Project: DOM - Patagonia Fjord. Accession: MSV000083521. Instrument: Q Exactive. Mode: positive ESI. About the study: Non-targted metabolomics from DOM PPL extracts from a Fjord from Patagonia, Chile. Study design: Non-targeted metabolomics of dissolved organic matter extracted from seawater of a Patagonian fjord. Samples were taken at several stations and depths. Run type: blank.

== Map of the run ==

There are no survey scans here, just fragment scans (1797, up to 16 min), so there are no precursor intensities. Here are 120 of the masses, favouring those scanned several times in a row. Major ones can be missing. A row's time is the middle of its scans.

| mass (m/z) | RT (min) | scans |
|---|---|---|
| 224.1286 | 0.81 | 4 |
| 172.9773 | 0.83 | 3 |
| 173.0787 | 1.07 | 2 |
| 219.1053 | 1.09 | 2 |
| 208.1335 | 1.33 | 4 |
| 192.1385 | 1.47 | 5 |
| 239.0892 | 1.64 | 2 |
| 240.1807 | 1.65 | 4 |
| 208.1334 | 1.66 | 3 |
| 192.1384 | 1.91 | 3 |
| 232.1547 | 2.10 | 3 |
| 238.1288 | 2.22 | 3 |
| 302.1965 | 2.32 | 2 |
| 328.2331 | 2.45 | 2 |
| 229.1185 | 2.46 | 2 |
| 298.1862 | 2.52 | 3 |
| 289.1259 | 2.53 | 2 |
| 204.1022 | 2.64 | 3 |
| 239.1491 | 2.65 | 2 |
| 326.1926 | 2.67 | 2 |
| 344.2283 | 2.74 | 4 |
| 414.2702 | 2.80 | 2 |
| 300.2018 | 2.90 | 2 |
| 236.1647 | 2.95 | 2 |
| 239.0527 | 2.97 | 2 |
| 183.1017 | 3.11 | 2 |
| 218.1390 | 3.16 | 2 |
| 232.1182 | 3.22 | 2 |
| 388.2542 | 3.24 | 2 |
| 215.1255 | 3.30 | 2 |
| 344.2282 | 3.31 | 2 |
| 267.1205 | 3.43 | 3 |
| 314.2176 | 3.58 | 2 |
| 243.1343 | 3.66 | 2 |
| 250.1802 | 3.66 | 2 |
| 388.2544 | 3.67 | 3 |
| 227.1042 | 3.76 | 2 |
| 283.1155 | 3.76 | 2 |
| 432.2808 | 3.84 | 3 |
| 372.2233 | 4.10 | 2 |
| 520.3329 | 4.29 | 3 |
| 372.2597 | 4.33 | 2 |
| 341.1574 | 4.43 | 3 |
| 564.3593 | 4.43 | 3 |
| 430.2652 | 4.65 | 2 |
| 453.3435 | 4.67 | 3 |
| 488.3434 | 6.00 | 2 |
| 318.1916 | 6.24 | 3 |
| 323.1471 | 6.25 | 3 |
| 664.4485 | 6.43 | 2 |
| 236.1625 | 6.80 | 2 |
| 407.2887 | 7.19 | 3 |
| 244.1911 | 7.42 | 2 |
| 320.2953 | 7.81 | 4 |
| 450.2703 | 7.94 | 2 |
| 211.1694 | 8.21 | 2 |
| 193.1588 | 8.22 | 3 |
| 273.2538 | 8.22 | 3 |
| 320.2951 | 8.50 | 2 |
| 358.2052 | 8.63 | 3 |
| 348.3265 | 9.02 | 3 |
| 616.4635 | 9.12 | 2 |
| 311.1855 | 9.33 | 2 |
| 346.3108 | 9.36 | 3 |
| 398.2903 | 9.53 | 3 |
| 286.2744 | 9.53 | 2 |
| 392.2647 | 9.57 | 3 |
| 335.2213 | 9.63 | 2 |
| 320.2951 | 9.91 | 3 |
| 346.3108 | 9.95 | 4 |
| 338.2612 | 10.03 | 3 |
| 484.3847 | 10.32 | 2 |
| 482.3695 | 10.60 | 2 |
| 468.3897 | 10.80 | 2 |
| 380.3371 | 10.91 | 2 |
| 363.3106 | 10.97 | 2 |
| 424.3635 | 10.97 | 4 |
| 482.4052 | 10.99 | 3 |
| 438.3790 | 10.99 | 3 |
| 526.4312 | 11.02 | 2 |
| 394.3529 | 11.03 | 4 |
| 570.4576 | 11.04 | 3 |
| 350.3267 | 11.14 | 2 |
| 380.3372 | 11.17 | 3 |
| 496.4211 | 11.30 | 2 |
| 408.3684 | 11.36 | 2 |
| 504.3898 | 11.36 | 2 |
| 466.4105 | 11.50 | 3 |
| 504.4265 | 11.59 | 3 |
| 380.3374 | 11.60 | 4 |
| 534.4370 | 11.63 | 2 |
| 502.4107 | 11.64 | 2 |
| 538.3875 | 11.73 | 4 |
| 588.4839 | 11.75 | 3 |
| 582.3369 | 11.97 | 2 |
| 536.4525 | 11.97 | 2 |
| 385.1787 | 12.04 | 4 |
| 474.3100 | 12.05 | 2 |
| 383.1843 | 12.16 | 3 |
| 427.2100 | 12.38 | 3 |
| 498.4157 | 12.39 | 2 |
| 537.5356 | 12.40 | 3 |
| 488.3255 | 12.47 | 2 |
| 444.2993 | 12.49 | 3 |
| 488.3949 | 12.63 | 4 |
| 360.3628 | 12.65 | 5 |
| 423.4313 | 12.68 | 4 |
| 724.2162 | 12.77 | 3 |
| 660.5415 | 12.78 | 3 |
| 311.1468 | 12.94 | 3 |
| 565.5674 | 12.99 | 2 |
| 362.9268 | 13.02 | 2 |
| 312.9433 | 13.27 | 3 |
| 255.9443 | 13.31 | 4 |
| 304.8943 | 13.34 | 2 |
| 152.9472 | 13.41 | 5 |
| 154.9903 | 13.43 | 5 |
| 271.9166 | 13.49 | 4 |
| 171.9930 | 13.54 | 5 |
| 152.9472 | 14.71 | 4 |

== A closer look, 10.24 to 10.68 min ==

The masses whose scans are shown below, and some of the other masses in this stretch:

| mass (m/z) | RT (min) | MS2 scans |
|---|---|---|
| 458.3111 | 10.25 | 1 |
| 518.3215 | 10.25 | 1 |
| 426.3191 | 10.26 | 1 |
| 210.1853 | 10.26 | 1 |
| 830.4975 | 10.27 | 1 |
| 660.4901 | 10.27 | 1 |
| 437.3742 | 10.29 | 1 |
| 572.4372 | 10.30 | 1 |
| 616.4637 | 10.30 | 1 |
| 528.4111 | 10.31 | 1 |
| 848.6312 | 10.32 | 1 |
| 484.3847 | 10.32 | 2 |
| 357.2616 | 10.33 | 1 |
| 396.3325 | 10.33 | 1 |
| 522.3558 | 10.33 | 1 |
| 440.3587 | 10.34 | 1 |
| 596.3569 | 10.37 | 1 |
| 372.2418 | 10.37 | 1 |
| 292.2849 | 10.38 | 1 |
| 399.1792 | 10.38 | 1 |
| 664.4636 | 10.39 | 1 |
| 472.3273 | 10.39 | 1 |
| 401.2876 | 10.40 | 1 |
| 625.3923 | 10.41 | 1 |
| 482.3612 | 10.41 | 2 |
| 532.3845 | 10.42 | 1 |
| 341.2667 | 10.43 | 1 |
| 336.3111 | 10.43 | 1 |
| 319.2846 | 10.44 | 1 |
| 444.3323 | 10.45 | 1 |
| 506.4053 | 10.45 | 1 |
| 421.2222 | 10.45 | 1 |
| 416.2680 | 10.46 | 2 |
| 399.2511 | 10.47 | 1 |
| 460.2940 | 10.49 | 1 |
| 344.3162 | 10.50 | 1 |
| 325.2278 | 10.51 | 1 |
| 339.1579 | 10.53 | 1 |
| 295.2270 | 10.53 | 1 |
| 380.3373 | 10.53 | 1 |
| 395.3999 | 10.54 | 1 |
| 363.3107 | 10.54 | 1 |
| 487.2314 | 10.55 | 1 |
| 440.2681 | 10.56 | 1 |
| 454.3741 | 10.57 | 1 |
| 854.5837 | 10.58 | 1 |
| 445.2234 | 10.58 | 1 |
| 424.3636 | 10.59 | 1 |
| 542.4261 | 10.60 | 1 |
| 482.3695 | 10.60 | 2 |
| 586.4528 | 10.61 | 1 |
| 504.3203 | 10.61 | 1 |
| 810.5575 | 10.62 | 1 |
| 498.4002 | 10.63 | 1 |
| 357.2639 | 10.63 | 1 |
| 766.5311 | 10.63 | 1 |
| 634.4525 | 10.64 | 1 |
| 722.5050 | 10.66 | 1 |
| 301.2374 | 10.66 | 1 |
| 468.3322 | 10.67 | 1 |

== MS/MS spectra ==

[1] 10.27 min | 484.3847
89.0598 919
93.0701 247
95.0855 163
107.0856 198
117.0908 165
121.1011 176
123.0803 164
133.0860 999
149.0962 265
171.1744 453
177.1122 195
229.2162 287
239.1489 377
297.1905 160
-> Tentatively CCCCCCCCCCOCCOCCOCCOCCOCCOCCOCCO or a related isomer (C24H50O8, [M+NH4]+).
Possible structures for C24H50O8 [M+NH4]+ (probability): CCCCCCCCCCOCCOCCOCCOCCOCCOCCOCCO (0.16) | CCCCCCCCOCC(C)OCC(C)OCCOCCOCCOCCOCCO (in silico) (0.06) | other (0.78)
Peak assignments: 89.0598 = C4H9O2+ | 93.0701 = C7H9+ | 95.0855 = C7H11+ | 107.0856 = C8H11+ | 117.0908 = C6H13O2+ | 121.1011 = C9H13+ | 123.0803 = C8H11O+ | 133.0860 = C6H13O3+ | 149.0962 = C10H13O+ | 171.1744 = C11H23O+ | 177.1122 = C8H17O4+ | 229.2162 = C14H29O2+ | 239.1489 = C10H23O6+ | 297.1905 = C13H29O7+

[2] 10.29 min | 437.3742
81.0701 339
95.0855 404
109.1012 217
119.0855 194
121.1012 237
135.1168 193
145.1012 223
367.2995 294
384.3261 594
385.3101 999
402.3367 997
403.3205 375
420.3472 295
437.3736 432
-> Mass differences fit NH3 to 420.3472, H2O + NH3 to 402.3367. Candidate ion formulas, none certain: C26H49N2O3+, score 0.96. The first would be C26H48N2O3 as [M+H]+. Assuming C26H49N2O3+: fragments: 420.3472 C26H46NO3+, 402.3367 C26H44NO2+, 384.3261 C26H42NO+, 145.1012 C11H13+, 135.1168 C10H15+, 121.1012 C9H13+, 119.0855 C9H11+, 109.1012 C8H13+, 95.0855 C7H11+, 81.0701 C6H9+. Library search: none. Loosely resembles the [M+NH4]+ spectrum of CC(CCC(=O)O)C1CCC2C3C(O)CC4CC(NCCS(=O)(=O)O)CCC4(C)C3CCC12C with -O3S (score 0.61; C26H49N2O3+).

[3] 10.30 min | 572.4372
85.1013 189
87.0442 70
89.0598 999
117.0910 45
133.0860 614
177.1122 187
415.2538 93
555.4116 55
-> Tentatively CCCCCCCCCCOCCOCCOCCOCCOCCOCCOCCOCCOCCO or a related isomer (C28H58O10, [M+NH4]+).
Peak assignments: 85.1013 = C6H13+ | 87.0442 = C4H7O2+ | 89.0598 = C4H9O2+ | 117.0910 = C6H13O2+ | 133.0860 = C6H13O3+ | 177.1122 = C8H17O4+ | 415.2538 = C18H39O10+ | 555.4116 = C28H59O10+

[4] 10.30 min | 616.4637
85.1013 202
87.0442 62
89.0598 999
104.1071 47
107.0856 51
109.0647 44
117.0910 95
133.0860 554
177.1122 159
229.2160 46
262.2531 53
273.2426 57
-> Tentatively CCCCCCCCCCOCCOCCOCCOCCOCCOCCOCCOCCOCCOCCO or a related isomer (C30H62O11, [M+NH4]+).
Possible structures for C30H62O11 [M+NH4]+ (probability): CCCCCCCCCCOCCOCCOCCOCCOCCOCCOCCOCCOCCOCCO (0.35) | other (0.65)
Peak assignments: 85.1013 = C6H13+ | 87.0442 = C4H7O2+ | 89.0598 = C4H9O2+ | 107.0856 = C8H11+ | 109.0647 = C7H9O+ | 117.0910 = C6H13O2+ | 133.0860 = C6H13O3+ | 177.1122 = C8H17O4+ | 229.2160 = C14H29O2+ | 262.2531 = C18H32N+ | 273.2426 = C16H33O3+

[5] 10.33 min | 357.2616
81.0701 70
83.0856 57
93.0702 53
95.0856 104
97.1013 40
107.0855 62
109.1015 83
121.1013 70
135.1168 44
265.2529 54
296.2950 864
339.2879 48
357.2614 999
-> Tentative composition C18H38NaO5+.

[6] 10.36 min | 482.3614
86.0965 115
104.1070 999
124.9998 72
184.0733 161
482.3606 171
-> Probably LPC O-16:0, C24H52NO6P, as [M+H]+.
Peak assignments: 86.0965 = C5H12N+ | 104.1070 = C5H14NO+ | 124.9998 = C2H6O4P+ | 184.0733 = C5H15NO4P+ | 482.3606 = C24H53NO6P+ (precursor)

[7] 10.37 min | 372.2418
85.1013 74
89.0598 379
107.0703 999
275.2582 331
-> [M+NH4]+ of C16H34O6S; probably 2-(2-dodecoxyethoxy)ethyl hydrogen sulfate, CCCCCCCCCCCCOCCOCCOS(=O)(=O)O or a near isomer.
Peak assignments: 85.1013 = C6H13+ | 89.0598 = C4H9O2+ | 107.0703 = C4H11O3+ | 275.2582 = C16H35O3+

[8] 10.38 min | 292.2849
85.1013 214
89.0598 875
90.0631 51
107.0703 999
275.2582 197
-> Ion C16H38NO3+, likely [M+NH4]+ of C16H34O3; structure open. Likely class: Organooxygen compounds.
Possible structures for C16H34O3 [M+NH4]+ (probability): 2-(2-dodecoxyethoxy)ethanol, CCCCCCCCCCCCOCCOCCO (0.33) | 2-[2-(10-methylundecoxy)ethoxy]ethanol, CC(C)CCCCCCCCCOCCOCCO (0.04) | 2-[2-(9-methylundecoxy)ethoxy]ethanol, CCC(C)CCCCCCCCOCCOCCO (0.03) | other (0.60)
Peak assignments: 85.1013 = C6H13+ | 107.0703 = C4H11O3+ | 275.2582 = C16H35O3+

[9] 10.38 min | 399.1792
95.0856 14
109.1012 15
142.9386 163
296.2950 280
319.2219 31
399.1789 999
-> Elutes with scan 7, and together they fit one molecule, C16H34O6S, as [M+NH4]+ there and [M+2Na-H]+ here. Going by this scan only: Mass differences fit SO3 to 319.2219. Low-mass fragments fit 109.1012 C8H13+. No confident formula. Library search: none.

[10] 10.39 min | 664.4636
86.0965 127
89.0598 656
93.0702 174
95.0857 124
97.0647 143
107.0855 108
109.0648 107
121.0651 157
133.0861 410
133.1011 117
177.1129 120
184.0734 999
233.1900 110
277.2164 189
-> Low-mass fragments fit 133.1011 C10H13+, 133.0861 C6H13O3+, 121.0651 C8H9O+, 109.0648 C7H9O+, 107.0855 C8H11+, 97.0647 C6H9O+, 95.0857 C7H11+, 93.0702 C7H9+, 89.0598 C4H9O2+, 86.0965 C5H12N+. No confident formula. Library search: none.

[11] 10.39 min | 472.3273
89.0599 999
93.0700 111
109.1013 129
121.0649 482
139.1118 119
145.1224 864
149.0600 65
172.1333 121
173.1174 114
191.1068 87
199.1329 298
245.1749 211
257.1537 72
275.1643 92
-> Ion C25H46NO7+, likely [M+NH4]+ of C25H42O7; structure open.
Peak assignments: 93.0700 = C7H9+ | 109.1013 = C8H13+ | 121.0649 = C8H9O+ | 139.1118 = C9H15O+ | 145.1224 = C8H17O2+ | 149.0600 = C9H9O2+ | 172.1333 = C9H18NO2+ | 173.1174 = C9H17O3+ | 191.1068 = C12H15O2+ | 199.1329 = C11H19O3+ | 245.1749 = C13H25O4+ | 257.1537 = C17H21O2+

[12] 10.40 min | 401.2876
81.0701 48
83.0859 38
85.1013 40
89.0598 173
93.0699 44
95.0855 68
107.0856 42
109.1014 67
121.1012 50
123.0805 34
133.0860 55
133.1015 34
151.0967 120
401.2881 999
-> Low-mass fragments fit 151.0967 C6H15O4+, 133.1015 C10H13+, 133.0860 C6H13O3+, 123.0805 C8H11O+, 121.1012 C9H13+, 109.1014 C8H13+, 107.0856 C8H11+, 95.0855 C7H11+, 93.0699 C7H9+, 89.0598 C4H9O2+, 85.1013 C6H13+, 83.0859 C6H11+, 81.0701 C6H9+. Candidate ion formulas, none certain: C20H42NaO6+, score 0.10. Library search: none.

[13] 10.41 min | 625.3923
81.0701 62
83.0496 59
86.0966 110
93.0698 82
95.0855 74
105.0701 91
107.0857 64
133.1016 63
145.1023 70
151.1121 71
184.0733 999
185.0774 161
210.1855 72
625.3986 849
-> Low-mass fragments fit 151.1121 C10H15O+, 133.1016 C10H13+, 107.0857 C8H11+, 105.0701 C8H9+, 95.0855 C7H11+, 93.0698 C7H9+, 86.0966 C5H12N+, 83.0496 C5H7O+, 81.0701 C6H9+. No confident formula. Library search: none.

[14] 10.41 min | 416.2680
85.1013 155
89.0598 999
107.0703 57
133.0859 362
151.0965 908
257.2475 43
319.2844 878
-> [M+NH4]+ of C18H38O7S; probably 2-[2-(2-dodecoxyethoxy)ethoxy]ethyl hydrogen sulfate, CCCCCCCCCCCCOCCOCCOCCOS(=O)(=O)O or a near isomer. Likely class: Organic sulfuric acids and derivatives.
Peak assignments: 85.1013 = C6H13+ | 89.0598 = C4H9O2+ | 107.0703 = C4H11O3+ | 133.0859 = C6H13O3+ | 151.0965 = C6H15O4+ | 257.2475 = C16H33O2+ | 319.2844 = C18H39O4+

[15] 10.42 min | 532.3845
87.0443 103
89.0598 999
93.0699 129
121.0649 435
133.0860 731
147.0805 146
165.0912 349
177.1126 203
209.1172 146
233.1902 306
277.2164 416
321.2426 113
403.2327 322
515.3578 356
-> Composition C28H54NO8+; not identified further.
Peak assignments: 87.0443 = C4H7O2+ | 93.0699 = C7H9+ | 121.0649 = C8H9O+ | 147.0805 = C10H11O+ | 165.0912 = C10H13O2+ | 209.1172 = C12H17O3+ | 233.1902 = C16H25O+ | 277.2164 = C18H29O2+ | 403.2327 = C20H35O8+ | 515.3578 = C28H51O8+

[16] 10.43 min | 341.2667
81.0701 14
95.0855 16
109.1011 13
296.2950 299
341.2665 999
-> Composition C18H38NaO4+; not identified further. Another ion of the same compound would help confirm this.

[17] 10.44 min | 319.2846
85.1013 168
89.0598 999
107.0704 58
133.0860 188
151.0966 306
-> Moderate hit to Triethylene Glycol Monododecyl Ether, CCCCCCCCCCCCOCCOCCOCCO; C18H38O4 as [M+H]+. The formula is firmer than the structure. Chain, branch and double-bond positions are not determined.
Peak assignments: 85.1013 = C6H13+ | 107.0704 = C4H11O3+ | 151.0966 = C6H15O4+

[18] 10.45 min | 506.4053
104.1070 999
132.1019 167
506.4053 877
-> Formula only (level 4): ion C27H56NO7+; adduct uncertain.

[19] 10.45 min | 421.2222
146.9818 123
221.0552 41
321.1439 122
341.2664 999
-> Appears at about the same time as scan 14, and the two masses fit one molecule, C18H38O7S, as [M+NH4]+ there and [M+Na]+ here. [M+Na]+ of C18H38O7S; probably 2-[2-(2-dodecoxyethoxy)ethoxy]ethyl hydrogen sulfate, CCCCCCCCCCCCOCCOCCOCCOS(=O)(=O)O or a near isomer.
Peak assignments: 341.2664 = C18H38NaO4+

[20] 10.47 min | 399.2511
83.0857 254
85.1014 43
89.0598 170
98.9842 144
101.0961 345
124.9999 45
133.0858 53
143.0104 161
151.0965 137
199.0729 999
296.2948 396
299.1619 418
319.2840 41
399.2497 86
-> Composition C18H40O7P+; not identified further. Likely class: Organic phosphoric acids and derivatives.
Peak assignments: 83.0857 = C6H11+ | 85.1014 = C6H13+ | 89.0598 = C4H9O2+ | 98.9842 = H4O4P+ | 101.0961 = C6H13O+ | 124.9999 = C2H6O4P+ | 133.0858 = C6H13O3+ | 143.0104 = C2H8O5P+ | 151.0965 = C6H15O4+ | 199.0729 = C6H16O5P+ | 299.1619 = C12H28O6P+ | 319.2840 = C18H39O4+ | 399.2497 = C18H40O7P+ (precursor)

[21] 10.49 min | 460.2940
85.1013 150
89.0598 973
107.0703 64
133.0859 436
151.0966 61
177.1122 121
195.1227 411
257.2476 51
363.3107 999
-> [M+NH4]+ of C20H42O8S; probably CCCCCCCCCCCCOCCOCCOCCOCCOS(=O)(=O)O or a near isomer.
Peak assignments: 85.1013 = C6H13+ | 89.0598 = C4H9O2+ | 107.0703 = C4H11O3+ | 133.0859 = C6H13O3+ | 151.0966 = C6H15O4+ | 177.1122 = C8H17O4+ | 195.1227 = C8H19O5+ | 257.2476 = C16H33O2+ | 363.3107 = C20H43O5+

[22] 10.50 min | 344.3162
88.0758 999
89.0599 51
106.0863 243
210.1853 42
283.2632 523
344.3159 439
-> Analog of GABA-C16:0 (CCCCCCCCCCCCCCCC(=O)NCCCC(=O)O); mass difference +2.0157, +H2. So [M+H]+ of C20H41NO3. The formula is firmer than the structure.
Peak assignments: 88.0758 = C4H10NO+ | 106.0863 = C4H12NO2+ | 344.3159 = C20H42NO3+ (precursor)

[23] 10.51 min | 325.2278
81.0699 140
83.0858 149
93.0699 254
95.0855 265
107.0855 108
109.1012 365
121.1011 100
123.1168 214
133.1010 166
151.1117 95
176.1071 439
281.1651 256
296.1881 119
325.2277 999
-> Composition C21H29N2O+; not identified further.
Peak assignments: 81.0699 = C6H9+ | 83.0858 = C6H11+ | 93.0699 = C7H9+ | 95.0855 = C7H11+ | 107.0855 = C8H11+ | 109.1012 = C8H13+ | 121.1011 = C9H13+ | 123.1168 = C9H15+ | 133.1010 = C10H13+ | 151.1117 = C10H15O+ | 176.1071 = C11H14NO+ | 281.1651 = C18H21N2O+ | 296.1881 = C19H24N2O+• | 325.2277 = C21H29N2O+ (precursor)

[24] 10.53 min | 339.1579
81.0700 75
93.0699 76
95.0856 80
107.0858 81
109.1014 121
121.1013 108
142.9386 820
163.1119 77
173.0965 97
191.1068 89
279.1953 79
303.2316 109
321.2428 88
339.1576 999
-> Low-mass fragments fit 163.1119 C11H15O+, 121.1013 C9H13+, 109.1014 C8H13+, 107.0858 C8H11+, 95.0856 C7H11+, 93.0699 C7H9+, 81.0700 C6H9+. No confident formula. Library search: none.

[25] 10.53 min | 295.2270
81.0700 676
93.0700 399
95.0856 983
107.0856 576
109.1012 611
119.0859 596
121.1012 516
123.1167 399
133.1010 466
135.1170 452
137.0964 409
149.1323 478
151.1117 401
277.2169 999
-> Composition C18H31O3+; not identified further.
Peak assignments: 81.0700 = C6H9+ | 93.0700 = C7H9+ | 95.0856 = C7H11+ | 107.0856 = C8H11+ | 109.1012 = C8H13+ | 119.0859 = C9H11+ | 121.1012 = C9H13+ | 123.1167 = C9H15+ | 133.1010 = C10H13+ | 135.1170 = C10H15+ | 137.0964 = C9H13O+ | 149.1323 = C11H17+ | 151.1117 = C10H15O+ | 277.2169 = C18H29O2+

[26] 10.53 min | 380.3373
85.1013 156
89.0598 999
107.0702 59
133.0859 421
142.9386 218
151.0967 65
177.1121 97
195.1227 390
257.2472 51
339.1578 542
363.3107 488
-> [M+NH4]+ of C20H42O5; probably 3,6,9,12-Tetraoxatetracosan-1-ol, CCCCCCCCCCCCOCCOCCOCCOCCO or a near isomer.
Peak assignments: 85.1013 = C6H13+ | 107.0702 = C4H11O3+ | 151.0967 = C6H15O4+ | 195.1227 = C8H19O5+ | 363.3107 = C20H43O5+

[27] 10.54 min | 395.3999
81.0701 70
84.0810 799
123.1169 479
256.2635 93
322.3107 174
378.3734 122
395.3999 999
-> [M+H]+ of C25H50N2O; probably N-(2,2,6,6-tetramethylpiperidin-4-yl)hexadecanamide, CCCCCCCCCCCCCCCC(=O)NC1CC(C)(C)NC(C)(C)C1 or a near isomer.
Peak assignments: 81.0701 = C6H9+ | 84.0810 = C5H10N+ | 123.1169 = C9H15+ | 256.2635 = C16H34NO+ | 322.3107 = C21H40NO+ | 378.3734 = C25H48NO+ | 395.3999 = C25H51N2O+ (precursor)

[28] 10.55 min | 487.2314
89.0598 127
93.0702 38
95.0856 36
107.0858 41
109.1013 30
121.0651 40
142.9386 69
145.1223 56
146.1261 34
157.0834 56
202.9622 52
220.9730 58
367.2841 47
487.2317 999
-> Comes out with scan 21, and the two masses fit one molecule, C20H42O8S, as [M+NH4]+ there and [M+2Na-H]+ here. Going by this scan only: Tentative composition C25H36NaO8+.
Peak assignments: 89.0598 = C4H9O2+ | 93.0702 = C7H9+ | 95.0856 = C7H11+ | 107.0858 = C8H11+ | 109.1013 = C8H13+ | 121.0651 = C8H9O+ | 145.1223 = C8H17O2+ | 157.0834 = C6H14NaO3+ | 487.2317 = C25H36NaO8+ (precursor)

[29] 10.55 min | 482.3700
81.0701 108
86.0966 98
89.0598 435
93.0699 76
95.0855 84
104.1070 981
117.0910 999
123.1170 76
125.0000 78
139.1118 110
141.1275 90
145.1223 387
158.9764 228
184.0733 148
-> Tentative composition C24H52NO8+. This scan alone may not settle the call.
Peak assignments: 81.0701 = C6H9+ | 89.0598 = C4H9O2+ | 93.0699 = C7H9+ | 95.0855 = C7H11+ | 117.0910 = C6H13O2+ | 123.1170 = C9H15+ | 139.1118 = C9H15O+ | 141.1275 = C9H17O+ | 145.1223 = C8H17O2+

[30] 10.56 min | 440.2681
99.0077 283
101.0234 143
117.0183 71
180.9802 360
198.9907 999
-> [M+NH4]+ of C20H38O7S; best candidate, uncertain: Docusate, CCCCC(CC)COC(=O)CC(C(=O)OCC(CC)CCCC)S(=O)(=O)O.
Possible structures for C20H38O7S [M+NH4]+ (probability): Docusate, CCCCC(CC)COC(=O)CC(C(=O)OCC(CC)CCCC)S(=O)(=O)O (0.64) | 1,4-di(octan-3-yloxy)-1,4-dioxobutane-2-sulfonic acid, CCCCCC(CC)OC(=O)CC(C(=O)OC(CC)CCCCC)S(=O)(=O)O (0.04) | 1,4-dioctoxy-1,4-dioxobutane-2-sulfonic acid, CCCCCCCCOC(=O)CC(C(=O)OCCCCCCCC)S(=O)(=O)O (0.03) | other (0.29)
Peak assignments: 99.0077 = C4H3O3+ | 101.0234 = C4H5O3+ | 117.0183 = C4H5O4+ | 180.9802 = C4H5O6S+ | 198.9907 = C4H7O7S+

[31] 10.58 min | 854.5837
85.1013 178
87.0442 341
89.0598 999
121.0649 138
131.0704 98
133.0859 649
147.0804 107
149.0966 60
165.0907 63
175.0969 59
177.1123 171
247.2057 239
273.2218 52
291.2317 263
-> Tentatively CCCCCCCCCc1ccc(OCCOCCOCCOCCOCCOCCOCCOCCOCCOCCOCCOCCOCCOCCO)cc1 or a related isomer (C43H80O15, [M+NH4]+).
Possible structures for C43H80O15 [M+NH4]+ (probability): CCCCCCCCCc1ccc(OCCOCCOCCOCCOCCOCCOCCOCCOCCOCCOCCOCCOCCOCCO)cc1 (0.33) | CCC(C)CCC(CC)c1ccc(OCCOCCOCCOCCOCCOCCOCCOCCOCCOCCOCCOCCOCCOCCO)cc1 (0.06) | CCCCCCC(C)(C)c1ccc(OCCOCCOCCOCCOCCOCCOCCOCCOCCOCCOCCOCCOCCOCCO)cc1 (0.04) | other (0.57)
Peak assignments: 85.1013 = C6H13+ | 87.0442 = C4H7O2+ | 89.0598 = C4H9O2+ | 121.0649 = C8H9O+ | 131.0704 = C6H11O3+ | 133.0859 = C6H13O3+ | 147.0804 = C10H11O+ | 149.0966 = C10H13O+ | 165.0907 = C10H13O2+ | 175.0969 = C8H15O4+ | 177.1123 = C8H17O4+ | 247.2057 = C17H27O+ | 273.2218 = C19H29O+ | 291.2317 = C19H31O2+

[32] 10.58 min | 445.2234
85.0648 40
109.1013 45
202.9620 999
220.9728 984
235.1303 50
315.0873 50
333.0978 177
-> Comes out with scan 30, and together they fit one molecule, C20H38O7S, as [M+NH4]+ there and [M+Na]+ here. The ion is then C20H38NaO7S+.
Peak assignments: 85.0648 = C5H9O+ | 109.1013 = C8H13+ | 202.9620 = C4H4NaO6S+ | 220.9728 = C4H6NaO7S+ | 235.1303 = C12H20NaO3+ | 315.0873 = C12H20NaO6S+ | 333.0978 = C12H22NaO7S+

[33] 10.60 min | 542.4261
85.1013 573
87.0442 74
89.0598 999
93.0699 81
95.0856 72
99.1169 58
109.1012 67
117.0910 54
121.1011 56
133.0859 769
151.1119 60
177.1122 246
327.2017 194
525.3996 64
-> Tentatively CCCCCCCCCCCOCCOCCOCCOCCOCCOCCOCCOCCO or a related isomer (C27H56O9, [M+NH4]+). Likely class: Organooxygen compounds.
Peak assignments: 85.1013 = C6H13+ | 87.0442 = C4H7O2+ | 89.0598 = C4H9O2+ | 93.0699 = C7H9+ | 95.0856 = C7H11+ | 99.1169 = C7H15+ | 109.1012 = C8H13+ | 117.0910 = C6H13O2+ | 121.1011 = C9H13+ | 133.0859 = C6H13O3+ | 151.1119 = C10H15O+ | 177.1122 = C8H17O4+ | 327.2017 = C14H31O8+ | 525.3996 = C27H57O9+

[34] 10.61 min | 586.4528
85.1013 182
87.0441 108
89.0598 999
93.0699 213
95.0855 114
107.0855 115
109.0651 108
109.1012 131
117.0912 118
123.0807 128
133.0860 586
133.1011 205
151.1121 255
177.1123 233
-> Tentative composition C29H64NO10+. This spectrum alone may not be enough to confirm it.
Possible structures for C29H60O10 [M+NH4]+ (probability): CCOCC(C)OCC(C)OCC(C)OCC(C)OCC(C)OCC(C)OCC(C)OCC(C)OCC(C)O (0.22) | CCOC(C)COC(C)COC(C)COC(C)COC(C)COC(C)COC(C)COC(C)COC(C)CO (0.17) | other (0.61)
Peak assignments: 85.1013 = C6H13+ | 87.0441 = C4H7O2+ | 89.0598 = C4H9O2+ | 93.0699 = C7H9+ | 95.0855 = C7H11+ | 107.0855 = C8H11+ | 109.0651 = C7H9O+ | 109.1012 = C8H13+ | 117.0912 = C6H13O2+ | 123.0807 = C8H11O+ | 133.0860 = C6H13O3+ | 133.1011 = C10H13+ | 151.1121 = C10H15O+ | 177.1123 = C8H17O4+

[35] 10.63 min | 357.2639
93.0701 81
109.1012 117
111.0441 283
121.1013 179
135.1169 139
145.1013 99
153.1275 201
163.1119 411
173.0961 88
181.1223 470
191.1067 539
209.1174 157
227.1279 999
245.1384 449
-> Ion C20H37O5+, likely [M+H]+ of C20H36O5; structure open.
Peak assignments: 93.0701 = C7H9+ | 109.1012 = C8H13+ | 111.0441 = C6H7O2+ | 121.1013 = C9H13+ | 135.1169 = C10H15+ | 145.1013 = C11H13+ | 153.1275 = C10H17O+ | 163.1119 = C11H15O+ | 173.0961 = C12H13O+ | 181.1223 = C11H17O2+ | 191.1067 = C12H15O2+ | 227.1279 = C12H19O4+ | 245.1384 = C12H21O5+

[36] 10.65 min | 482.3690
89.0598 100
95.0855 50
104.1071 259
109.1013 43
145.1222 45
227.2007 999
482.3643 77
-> Composition C24H52NO8+; not identified further.
Peak assignments: 89.0598 = C4H9O2+ | 95.0855 = C7H11+ | 109.1013 = C8H13+ | 145.1222 = C8H17O2+ | 227.2007 = C14H27O2+ | 482.3643 = C24H52NO8+ (precursor)

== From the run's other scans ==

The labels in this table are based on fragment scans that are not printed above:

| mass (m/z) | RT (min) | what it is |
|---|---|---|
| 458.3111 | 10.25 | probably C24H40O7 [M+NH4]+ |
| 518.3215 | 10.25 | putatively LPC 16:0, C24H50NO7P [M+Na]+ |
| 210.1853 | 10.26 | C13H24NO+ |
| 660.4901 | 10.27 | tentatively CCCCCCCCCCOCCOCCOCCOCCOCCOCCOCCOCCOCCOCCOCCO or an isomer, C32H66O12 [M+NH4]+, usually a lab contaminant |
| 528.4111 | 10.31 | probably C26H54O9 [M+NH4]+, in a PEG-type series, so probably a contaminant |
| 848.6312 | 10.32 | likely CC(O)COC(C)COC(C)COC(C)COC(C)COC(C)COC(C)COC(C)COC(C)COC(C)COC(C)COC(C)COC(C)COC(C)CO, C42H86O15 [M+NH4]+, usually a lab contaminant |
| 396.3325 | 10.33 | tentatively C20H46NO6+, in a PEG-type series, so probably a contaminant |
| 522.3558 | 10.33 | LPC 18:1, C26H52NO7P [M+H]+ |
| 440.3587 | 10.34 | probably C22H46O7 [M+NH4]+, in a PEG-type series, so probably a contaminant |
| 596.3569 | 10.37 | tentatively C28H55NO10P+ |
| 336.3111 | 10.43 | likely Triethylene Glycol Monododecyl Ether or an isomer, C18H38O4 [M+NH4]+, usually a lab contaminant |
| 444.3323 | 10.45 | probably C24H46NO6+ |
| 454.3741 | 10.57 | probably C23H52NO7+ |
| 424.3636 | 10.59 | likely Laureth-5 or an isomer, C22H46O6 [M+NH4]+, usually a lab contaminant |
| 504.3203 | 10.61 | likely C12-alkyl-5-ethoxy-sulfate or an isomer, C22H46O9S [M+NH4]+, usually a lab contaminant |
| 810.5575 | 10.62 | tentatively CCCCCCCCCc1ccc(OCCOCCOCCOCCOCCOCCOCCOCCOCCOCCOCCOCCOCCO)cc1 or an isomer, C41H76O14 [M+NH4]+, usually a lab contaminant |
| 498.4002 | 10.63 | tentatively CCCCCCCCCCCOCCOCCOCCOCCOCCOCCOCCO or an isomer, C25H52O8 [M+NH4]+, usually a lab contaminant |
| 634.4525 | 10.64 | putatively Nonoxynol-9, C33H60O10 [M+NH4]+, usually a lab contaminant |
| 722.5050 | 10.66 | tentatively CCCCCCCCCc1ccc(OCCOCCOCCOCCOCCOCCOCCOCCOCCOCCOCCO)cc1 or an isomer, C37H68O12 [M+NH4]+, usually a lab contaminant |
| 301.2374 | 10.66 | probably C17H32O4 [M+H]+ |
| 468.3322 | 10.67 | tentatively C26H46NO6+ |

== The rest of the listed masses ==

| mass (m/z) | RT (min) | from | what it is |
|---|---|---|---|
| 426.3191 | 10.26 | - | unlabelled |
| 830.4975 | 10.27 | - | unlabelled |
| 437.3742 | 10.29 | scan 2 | unlabelled |
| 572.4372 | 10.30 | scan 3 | tentatively CCCCCCCCCCOCCOCCOCCOCCOCCOCCOCCOCCOCCO or an isomer, C28H58O10 [M+NH4]+, usually a lab contaminant |
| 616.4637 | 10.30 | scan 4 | tentatively CCCCCCCCCCOCCOCCOCCOCCOCCOCCOCCOCCOCCOCCO or an isomer, C30H62O11 [M+NH4]+, usually a lab contaminant |
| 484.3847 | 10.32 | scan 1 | tentatively CCCCCCCCCCOCCOCCOCCOCCOCCOCCOCCO or an isomer, C24H50O8 [M+NH4]+, usually a lab contaminant |
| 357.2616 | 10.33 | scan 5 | tentatively C18H38NaO5+ |
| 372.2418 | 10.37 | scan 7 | likely 2-(2-dodecoxyethoxy)ethyl hydrogen sulfate or an isomer, C16H34O6S [M+NH4]+, usually a lab contaminant |
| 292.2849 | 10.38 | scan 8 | probably C16H34O3 [M+NH4]+, in a PEG-type series, so probably a contaminant |
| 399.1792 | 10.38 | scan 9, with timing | probably [M+2Na-H]+ of the molecule that gives 372.2418 (likely 2-(2-dodecoxyethoxy)ethyl hydrogen sulfate or an isomer), usually a lab contaminant |
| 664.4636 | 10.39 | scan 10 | unlabelled |
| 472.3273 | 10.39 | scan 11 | probably C25H42O7 [M+NH4]+ |
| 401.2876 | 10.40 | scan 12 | unlabelled |
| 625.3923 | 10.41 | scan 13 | unlabelled |
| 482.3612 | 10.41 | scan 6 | likely LPC O-16:0, C24H52NO6P [M+H]+ |
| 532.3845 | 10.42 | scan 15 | C28H54NO8+ |
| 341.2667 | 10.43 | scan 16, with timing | probably [M+Na]+ of the molecule that gives 336.3111 (likely Triethylene Glycol Monododecyl Ether or an isomer), usually a lab contaminant |
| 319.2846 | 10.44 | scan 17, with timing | probably [M+H]+ of the molecule that gives 336.3111 (likely Triethylene Glycol Monododecyl Ether or an isomer), usually a lab contaminant |
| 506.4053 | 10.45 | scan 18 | C27H56NO7+ |
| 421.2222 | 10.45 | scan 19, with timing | probably [M+Na]+ of the molecule that gives 416.2680 (C18H38O7S), usually a lab contaminant |
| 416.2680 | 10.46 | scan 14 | likely 2-[2-(2-dodecoxyethoxy)ethoxy]ethyl hydrogen sulfate or an isomer, C18H38O7S [M+NH4]+, usually a lab contaminant |
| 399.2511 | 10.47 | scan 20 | C18H40O7P+ |
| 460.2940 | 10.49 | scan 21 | likely CCCCCCCCCCCCOCCOCCOCCOCCOS(=O)(=O)O or an isomer, C20H42O8S [M+NH4]+, usually a lab contaminant |
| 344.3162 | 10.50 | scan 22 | probably C20H41NO3 [M+H]+ |
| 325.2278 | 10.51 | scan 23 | C21H29N2O+ |
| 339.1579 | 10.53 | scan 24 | unlabelled |
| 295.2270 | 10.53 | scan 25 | C18H31O3+ |
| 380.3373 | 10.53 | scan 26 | likely 3,6,9,12-Tetraoxatetracosan-1-ol or an isomer, C20H42O5 [M+NH4]+, usually a lab contaminant |
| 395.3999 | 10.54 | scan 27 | likely N-(2,2,6,6-tetramethylpiperidin-4-yl)hexadecanamide or an isomer, C25H50N2O [M+H]+, usually a lab contaminant |
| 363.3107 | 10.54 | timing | probably [M+H]+ of the molecule that gives 380.3373 (likely 3,6,9,12-Tetraoxatetracosan-1-ol or an isomer), usually a lab contaminant |
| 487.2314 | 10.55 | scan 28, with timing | tentatively C25H36NaO8+, though it may just be [M+2Na-H]+ of the molecule that gives 460.2940 (likely CCCCCCCCCCCCOCCOCCOCCOCCOS(=O)(=O)O or an isomer), usually a lab contaminant |
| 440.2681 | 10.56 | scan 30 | tentatively Docusate, C20H38O7S [M+NH4]+, usually a lab contaminant |
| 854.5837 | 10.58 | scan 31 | tentatively CCCCCCCCCc1ccc(OCCOCCOCCOCCOCCOCCOCCOCCOCCOCCOCCOCCOCCOCCO)cc1 or an isomer, C43H80O15 [M+NH4]+, usually a lab contaminant |
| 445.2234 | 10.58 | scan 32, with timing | probably [M+Na]+ of the molecule that gives 440.2681 (tentatively Docusate), usually a lab contaminant |
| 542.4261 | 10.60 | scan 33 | tentatively CCCCCCCCCCCOCCOCCOCCOCCOCCOCCOCCOCCO or an isomer, C27H56O9 [M+NH4]+, usually a lab contaminant |
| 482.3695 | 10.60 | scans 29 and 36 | tentatively C24H52NO8+ |
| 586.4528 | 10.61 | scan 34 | tentatively C29H64NO10+ |
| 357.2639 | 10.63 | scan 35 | probably C20H36O5 [M+H]+ |
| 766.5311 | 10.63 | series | likely a PEG-type polymer or detergent, one of a series 44.026 Da apart in neutral mass |

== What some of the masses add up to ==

- At 10.37 min, 2 masses probably come from one molecule, likely 2-(2-dodecoxyethoxy)ethyl hydrogen sulfate or an isomer (C16H34O6S), usually a lab contaminant: 372.2418 [M+NH4]+ and 399.1792 [M+2Na-H]+.
- At 10.43 min, 3 masses probably come from one molecule, likely Triethylene Glycol Monododecyl Ether or an isomer (C18H38O4), usually a lab contaminant: 336.3111 [M+NH4]+, 319.2846 [M+H]+ and 341.2667 [M+Na]+.
- At 10.46 min, 2 masses probably come from one molecule, likely 2-[2-(2-dodecoxyethoxy)ethoxy]ethyl hydrogen sulfate or an isomer (C18H38O7S), usually a lab contaminant: 416.2680 [M+NH4]+ and 421.2222 [M+Na]+.
- At 10.53 min, 2 masses probably come from one molecule, likely 3,6,9,12-Tetraoxatetracosan-1-ol or an isomer (C20H42O5), usually a lab contaminant: 380.3373 [M+NH4]+ and 363.3107 [M+H]+.
- At 10.56 min, 2 masses probably come from one molecule, tentatively Docusate (C20H38O7S), usually a lab contaminant: 440.2681 [M+NH4]+ and 445.2234 [M+Na]+.